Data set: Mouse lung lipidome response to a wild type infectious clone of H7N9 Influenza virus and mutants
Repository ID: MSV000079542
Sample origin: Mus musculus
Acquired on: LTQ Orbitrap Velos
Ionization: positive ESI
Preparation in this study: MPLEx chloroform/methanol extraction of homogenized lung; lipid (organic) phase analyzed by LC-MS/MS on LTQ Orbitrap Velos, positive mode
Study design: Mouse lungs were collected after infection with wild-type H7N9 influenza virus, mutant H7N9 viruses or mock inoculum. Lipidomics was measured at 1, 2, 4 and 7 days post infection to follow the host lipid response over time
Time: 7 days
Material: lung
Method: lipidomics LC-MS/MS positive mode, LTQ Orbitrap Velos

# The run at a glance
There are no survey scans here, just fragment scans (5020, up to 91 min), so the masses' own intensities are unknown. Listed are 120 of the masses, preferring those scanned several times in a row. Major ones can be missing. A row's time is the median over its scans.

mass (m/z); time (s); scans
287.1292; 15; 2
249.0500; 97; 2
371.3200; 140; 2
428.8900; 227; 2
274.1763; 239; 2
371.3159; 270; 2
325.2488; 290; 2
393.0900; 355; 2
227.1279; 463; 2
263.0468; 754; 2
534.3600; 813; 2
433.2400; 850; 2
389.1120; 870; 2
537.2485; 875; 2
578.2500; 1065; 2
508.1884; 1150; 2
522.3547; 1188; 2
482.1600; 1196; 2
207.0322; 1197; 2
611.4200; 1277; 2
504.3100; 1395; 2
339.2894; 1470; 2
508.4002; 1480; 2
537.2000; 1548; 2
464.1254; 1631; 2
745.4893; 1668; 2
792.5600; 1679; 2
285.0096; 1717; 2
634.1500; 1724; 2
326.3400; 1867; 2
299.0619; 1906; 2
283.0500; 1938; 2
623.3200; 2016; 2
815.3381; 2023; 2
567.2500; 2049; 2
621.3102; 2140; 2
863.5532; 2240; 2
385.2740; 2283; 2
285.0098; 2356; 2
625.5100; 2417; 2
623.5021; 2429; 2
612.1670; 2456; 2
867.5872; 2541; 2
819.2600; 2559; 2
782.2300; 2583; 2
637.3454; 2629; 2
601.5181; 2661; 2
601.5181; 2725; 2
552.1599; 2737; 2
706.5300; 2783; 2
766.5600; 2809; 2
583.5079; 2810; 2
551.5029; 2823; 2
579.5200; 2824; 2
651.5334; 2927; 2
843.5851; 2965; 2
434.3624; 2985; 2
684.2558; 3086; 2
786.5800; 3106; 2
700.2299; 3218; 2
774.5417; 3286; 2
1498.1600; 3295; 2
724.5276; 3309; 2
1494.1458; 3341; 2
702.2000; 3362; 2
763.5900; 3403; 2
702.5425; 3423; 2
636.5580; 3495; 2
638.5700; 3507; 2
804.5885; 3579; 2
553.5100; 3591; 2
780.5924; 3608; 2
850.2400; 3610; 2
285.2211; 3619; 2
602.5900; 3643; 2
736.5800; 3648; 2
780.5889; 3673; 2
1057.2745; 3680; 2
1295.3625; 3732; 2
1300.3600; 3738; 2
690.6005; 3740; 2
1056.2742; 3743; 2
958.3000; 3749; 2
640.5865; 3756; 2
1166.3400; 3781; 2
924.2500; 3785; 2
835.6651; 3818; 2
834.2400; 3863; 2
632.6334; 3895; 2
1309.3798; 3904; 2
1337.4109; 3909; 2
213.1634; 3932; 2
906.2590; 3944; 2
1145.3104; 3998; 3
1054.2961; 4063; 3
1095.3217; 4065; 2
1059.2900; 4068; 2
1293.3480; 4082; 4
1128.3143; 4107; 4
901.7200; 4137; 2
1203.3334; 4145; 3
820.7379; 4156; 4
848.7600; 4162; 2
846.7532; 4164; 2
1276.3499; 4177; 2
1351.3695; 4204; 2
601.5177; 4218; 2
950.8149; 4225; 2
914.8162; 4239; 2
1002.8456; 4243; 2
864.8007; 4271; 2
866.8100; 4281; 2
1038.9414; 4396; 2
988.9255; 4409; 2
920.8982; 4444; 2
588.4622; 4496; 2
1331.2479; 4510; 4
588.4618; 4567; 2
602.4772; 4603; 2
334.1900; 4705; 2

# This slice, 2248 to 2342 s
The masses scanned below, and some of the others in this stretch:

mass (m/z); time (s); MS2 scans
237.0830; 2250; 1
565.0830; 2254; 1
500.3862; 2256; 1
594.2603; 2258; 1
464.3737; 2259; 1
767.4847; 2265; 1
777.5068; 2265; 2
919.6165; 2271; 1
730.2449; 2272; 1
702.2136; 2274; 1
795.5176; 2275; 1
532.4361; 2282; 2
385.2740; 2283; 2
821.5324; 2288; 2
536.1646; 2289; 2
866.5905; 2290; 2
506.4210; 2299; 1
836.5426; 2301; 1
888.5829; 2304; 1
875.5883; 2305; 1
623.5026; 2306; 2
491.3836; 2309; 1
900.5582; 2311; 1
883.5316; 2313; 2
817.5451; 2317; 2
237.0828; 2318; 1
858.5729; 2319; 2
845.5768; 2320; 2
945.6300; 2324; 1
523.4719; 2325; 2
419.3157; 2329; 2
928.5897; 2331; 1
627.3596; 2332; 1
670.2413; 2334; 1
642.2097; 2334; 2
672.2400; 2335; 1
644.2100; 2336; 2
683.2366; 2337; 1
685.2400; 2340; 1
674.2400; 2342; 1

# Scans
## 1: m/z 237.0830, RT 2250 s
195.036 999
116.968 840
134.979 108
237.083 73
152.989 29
Likely inorganic or metal-containing ion.

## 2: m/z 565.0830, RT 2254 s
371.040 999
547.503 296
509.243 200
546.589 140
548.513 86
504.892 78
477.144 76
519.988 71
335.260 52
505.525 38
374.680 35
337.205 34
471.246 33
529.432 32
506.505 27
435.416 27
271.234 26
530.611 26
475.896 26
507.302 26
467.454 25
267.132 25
Tentatively dTDP-D-glucose, Cc1cn(C2CC(O)C(COP(=O)(O)OP(=O)(O)OC3OC(CO)C(O)C(O)C3O)O2)c(=O)[nH]c1=O or a related isomer (C16H26N2O16P2, [M+H]+). This scan alone may not settle the call.

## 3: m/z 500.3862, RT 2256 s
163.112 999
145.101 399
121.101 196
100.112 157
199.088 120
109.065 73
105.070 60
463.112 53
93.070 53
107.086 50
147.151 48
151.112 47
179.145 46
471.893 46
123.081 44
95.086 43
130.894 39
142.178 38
Small ions: 145.101 C11H13+, 121.101 C9H13+, 109.065 C7H9O+, 107.086 C8H11+, 105.070 C8H9+, 100.112 C6H14N+, 93.070 C7H9+. Formula candidates: C28H55NO4P+ 0.48.

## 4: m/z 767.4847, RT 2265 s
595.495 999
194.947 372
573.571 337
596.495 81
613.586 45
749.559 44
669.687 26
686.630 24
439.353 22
Best ion formula, uncertain: C40H73NaO10P+. This ion alone may not settle the call.
Peak formulas, by exact mass: 595.495 = C36H67O6+

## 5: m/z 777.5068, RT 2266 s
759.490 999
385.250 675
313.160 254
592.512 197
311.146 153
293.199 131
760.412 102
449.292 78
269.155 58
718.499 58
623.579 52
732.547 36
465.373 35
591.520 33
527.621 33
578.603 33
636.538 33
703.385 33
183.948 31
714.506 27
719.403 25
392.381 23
Best ion formula, uncertain: C44H74O9P+. This scan alone may not settle the call.

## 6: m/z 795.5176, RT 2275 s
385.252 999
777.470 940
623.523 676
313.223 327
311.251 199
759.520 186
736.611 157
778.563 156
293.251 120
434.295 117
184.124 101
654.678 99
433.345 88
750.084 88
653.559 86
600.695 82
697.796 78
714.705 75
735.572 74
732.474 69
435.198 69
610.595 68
Likely formula C44H75O10P ([M+H]+, ion C44H76O10P+). Likely class: Glycerophospholipids. This scan alone may not settle the call.
Peak formulas, by exact mass: 184.124 = C14H16+•; 623.523 = C38H71O6+

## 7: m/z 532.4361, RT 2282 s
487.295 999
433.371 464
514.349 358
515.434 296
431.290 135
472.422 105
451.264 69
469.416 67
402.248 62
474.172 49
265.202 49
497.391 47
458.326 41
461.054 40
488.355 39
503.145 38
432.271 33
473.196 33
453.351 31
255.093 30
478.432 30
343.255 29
Best ion formula, uncertain: C33H58NO4+. This scan alone may not settle the call. Some main peaks are unassigned, so the spectrum may be mixed.

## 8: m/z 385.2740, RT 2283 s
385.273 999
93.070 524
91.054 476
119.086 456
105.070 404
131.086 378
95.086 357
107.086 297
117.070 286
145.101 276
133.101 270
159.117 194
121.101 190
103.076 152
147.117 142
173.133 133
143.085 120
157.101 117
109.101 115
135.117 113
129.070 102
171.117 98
Composition C25H37O3+; not identified further.
Peak formulas, by exact mass: 91.054 = C7H7+; 93.070 = C7H9+; 95.086 = C7H11+; 103.076 = C5H11O2+; 105.070 = C8H9+; 107.086 = C8H11+; 109.101 = C8H13+; 117.070 = C9H9+; 119.086 = C9H11+; 121.101 = C9H13+; 129.070 = C10H9+; 131.086 = C10H11+; 133.101 = C10H13+; 135.117 = C10H15+; 143.085 = C11H11+; 145.101 = C11H13+; 147.117 = C11H15+; 157.101 = C12H13+; 159.117 = C12H15+; 171.117 = C13H15+; 173.133 = C13H17+; 385.273 = C25H37O3+ (precursor)

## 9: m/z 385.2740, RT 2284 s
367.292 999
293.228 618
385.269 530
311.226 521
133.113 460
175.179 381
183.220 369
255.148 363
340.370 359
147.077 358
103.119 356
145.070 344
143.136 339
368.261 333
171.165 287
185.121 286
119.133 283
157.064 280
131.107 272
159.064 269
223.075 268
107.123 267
Small ions: 131.107 C7H15O2+.

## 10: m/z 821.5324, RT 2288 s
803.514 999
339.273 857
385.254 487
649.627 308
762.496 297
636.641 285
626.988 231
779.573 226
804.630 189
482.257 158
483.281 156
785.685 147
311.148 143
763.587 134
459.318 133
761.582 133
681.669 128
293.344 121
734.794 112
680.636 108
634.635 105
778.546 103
Best ion formula, uncertain: C46H78O10P+. This scan alone may not settle the call. Some main peaks are unassigned, so the spectrum may be mixed.

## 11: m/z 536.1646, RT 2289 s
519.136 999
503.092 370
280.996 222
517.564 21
Likely siloxane background ion. This scan alone may not settle the call.

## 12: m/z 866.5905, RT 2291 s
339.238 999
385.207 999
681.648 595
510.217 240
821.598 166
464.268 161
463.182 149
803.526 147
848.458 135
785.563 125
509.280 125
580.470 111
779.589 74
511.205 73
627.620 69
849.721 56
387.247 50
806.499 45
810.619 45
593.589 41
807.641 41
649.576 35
Best ion formula, uncertain: C48H85NO10P+. This scan alone may not settle the call.

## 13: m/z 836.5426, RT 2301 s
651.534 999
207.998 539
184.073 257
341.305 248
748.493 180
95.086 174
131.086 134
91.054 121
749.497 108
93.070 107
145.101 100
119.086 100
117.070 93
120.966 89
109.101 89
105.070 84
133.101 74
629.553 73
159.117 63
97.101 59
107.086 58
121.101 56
Fragments are those of a phosphatidylserine. Mass fits PS 40:6, C46H78NO10P, as [M+H]+.
Peak formulas, by exact mass: 91.054 = C7H7+; 93.070 = C7H9+; 95.086 = C7H11+; 97.101 = C7H13+; 105.070 = C8H9+; 107.086 = C8H11+; 109.101 = C8H13+; 117.070 = C9H9+; 119.086 = C9H11+; 121.101 = C9H13+; 131.086 = C10H11+; 133.101 = C10H13+; 145.101 = C11H13+; 159.117 = C12H15+; 341.305 = C21H41O3+; 629.553 = C41H73O4+; 748.493 = C42H71NO8P+ (loss of C4H8O2)

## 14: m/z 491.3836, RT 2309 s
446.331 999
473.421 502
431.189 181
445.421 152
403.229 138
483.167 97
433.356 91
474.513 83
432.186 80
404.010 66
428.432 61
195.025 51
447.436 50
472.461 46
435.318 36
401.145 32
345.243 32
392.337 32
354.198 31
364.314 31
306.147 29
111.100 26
Best ion formula, uncertain: C29H51N2O4+. This scan alone may not settle the call.

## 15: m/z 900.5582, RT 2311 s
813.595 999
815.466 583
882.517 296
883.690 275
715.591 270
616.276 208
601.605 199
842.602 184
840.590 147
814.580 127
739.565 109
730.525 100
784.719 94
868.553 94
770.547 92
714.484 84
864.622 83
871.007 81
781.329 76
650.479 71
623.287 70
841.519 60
Composition C47H83NO13P+; not identified further. This ion alone may not settle the call.

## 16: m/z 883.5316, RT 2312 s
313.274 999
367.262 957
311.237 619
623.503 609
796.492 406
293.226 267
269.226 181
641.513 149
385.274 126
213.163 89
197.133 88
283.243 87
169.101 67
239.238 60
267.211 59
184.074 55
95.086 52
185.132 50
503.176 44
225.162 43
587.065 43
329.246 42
[M+H]+ of PI 38:6, C47H79O13P.
Peak formulas, by exact mass: 95.086 = C7H11+; 169.101 = C13H13+; 185.132 = C14H17+; 197.133 = C15H17+; 225.162 = C10H26O3P+; 239.238 = C16H31O+; 267.211 = C20H27+; 269.226 = C20H29+; 283.243 = C21H31+; 293.226 = C22H29+; 311.237 = C22H31O+; 313.274 = C19H37O3+; 385.274 = C25H37O3+; 796.492 = C43H73O11P+•

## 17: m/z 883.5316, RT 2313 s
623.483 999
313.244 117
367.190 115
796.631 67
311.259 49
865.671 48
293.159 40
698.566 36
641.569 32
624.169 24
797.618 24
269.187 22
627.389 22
Probably PI 38:6, C47H79O13P, as [M+H]+. This scan alone may not settle the call.
Peak formulas, by exact mass: 311.259 = C19H35O3+; 367.190 = C23H27O4+

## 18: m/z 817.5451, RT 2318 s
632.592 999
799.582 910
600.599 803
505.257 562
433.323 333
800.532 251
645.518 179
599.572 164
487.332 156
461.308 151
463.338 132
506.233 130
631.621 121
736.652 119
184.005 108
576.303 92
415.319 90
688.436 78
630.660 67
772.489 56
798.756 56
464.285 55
Best ion formula, uncertain: C48H73N4O7+. This ion alone may not settle the call. Some main peaks are unassigned, so the spectrum may be mixed.

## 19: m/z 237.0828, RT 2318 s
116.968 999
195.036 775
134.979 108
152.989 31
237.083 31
Likely inorganic or metal-containing ion.

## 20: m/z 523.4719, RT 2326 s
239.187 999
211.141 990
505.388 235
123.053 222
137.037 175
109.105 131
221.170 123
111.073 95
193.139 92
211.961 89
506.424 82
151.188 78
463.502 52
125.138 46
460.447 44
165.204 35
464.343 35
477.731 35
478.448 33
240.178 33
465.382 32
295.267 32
Composition C33H63O4+; not identified further. This scan alone may not settle the call.

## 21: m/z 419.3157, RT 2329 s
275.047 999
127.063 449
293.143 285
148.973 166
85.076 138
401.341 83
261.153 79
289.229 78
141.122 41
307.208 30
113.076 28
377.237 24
Best ion formula, uncertain: C26H43O4+. This scan alone may not settle the call. Some main peaks are unassigned, so the spectrum may be mixed.

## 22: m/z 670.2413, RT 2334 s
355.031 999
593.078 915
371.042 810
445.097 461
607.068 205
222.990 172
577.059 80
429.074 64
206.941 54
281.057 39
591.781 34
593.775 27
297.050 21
Likely siloxane background ion. This scan alone may not settle the call.

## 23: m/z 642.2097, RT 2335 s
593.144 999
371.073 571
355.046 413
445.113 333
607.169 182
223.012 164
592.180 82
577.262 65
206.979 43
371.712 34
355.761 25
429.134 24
Likely siloxane background ion. This scan alone may not settle the call.

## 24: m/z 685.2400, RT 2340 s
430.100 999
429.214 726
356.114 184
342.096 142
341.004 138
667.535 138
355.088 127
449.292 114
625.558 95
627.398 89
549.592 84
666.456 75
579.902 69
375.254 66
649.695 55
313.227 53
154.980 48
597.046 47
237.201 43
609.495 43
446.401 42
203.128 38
Formula candidates: C32H42N2NaO11S+ 0.14.

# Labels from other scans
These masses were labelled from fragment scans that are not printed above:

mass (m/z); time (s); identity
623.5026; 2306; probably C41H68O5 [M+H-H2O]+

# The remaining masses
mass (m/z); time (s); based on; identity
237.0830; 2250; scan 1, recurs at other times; probably an inorganic or metal-containing ion (perhaps background, or a peak's tail)
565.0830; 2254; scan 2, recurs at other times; tentatively dTDP-D-glucose or an isomer, C16H26N2O16P2 [M+H]+ (perhaps background, or a peak's tail)
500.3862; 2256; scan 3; unknown
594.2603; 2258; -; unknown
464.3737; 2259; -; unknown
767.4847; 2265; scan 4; tentatively C40H73NaO10P+
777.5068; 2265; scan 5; tentatively C44H74O9P+
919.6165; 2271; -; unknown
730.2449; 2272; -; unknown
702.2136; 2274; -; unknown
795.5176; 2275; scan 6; probably C44H75O10P [M+H]+
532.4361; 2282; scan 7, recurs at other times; tentatively C33H58NO4+ (the spectrum may be mixed) (perhaps background, or a peak's tail)
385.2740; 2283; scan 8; C25H37O3+
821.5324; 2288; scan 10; tentatively C46H78O10P+ (the spectrum may be mixed)
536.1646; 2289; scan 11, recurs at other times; probably a siloxane background ion (perhaps background, or a peak's tail)
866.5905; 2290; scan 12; tentatively C48H85NO10P+
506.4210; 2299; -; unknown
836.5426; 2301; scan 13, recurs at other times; PS 40:6, C46H78NO10P [M+H]+ (perhaps background, or a peak's tail)
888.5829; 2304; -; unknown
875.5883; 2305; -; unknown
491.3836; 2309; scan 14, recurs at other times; tentatively C29H51N2O4+ (perhaps background, or a peak's tail)
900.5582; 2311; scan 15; probably C47H83NO13P+
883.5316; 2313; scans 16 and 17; PI 38:6, C47H79O13P [M+H]+
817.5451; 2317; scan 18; tentatively C48H73N4O7+ (the spectrum may be mixed)
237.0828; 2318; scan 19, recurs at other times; probably an inorganic or metal-containing ion (perhaps background, or a peak's tail)
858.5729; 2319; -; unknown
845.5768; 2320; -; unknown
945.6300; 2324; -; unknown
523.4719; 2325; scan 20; probably C33H63O4+
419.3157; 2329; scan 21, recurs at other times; tentatively C26H43O4+ (the spectrum may be mixed) (perhaps background, or a peak's tail)
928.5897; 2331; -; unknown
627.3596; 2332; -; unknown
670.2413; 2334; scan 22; probably a siloxane background ion
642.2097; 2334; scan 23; probably a siloxane background ion
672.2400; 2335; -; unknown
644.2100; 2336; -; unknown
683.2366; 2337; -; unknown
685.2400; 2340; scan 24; unknown
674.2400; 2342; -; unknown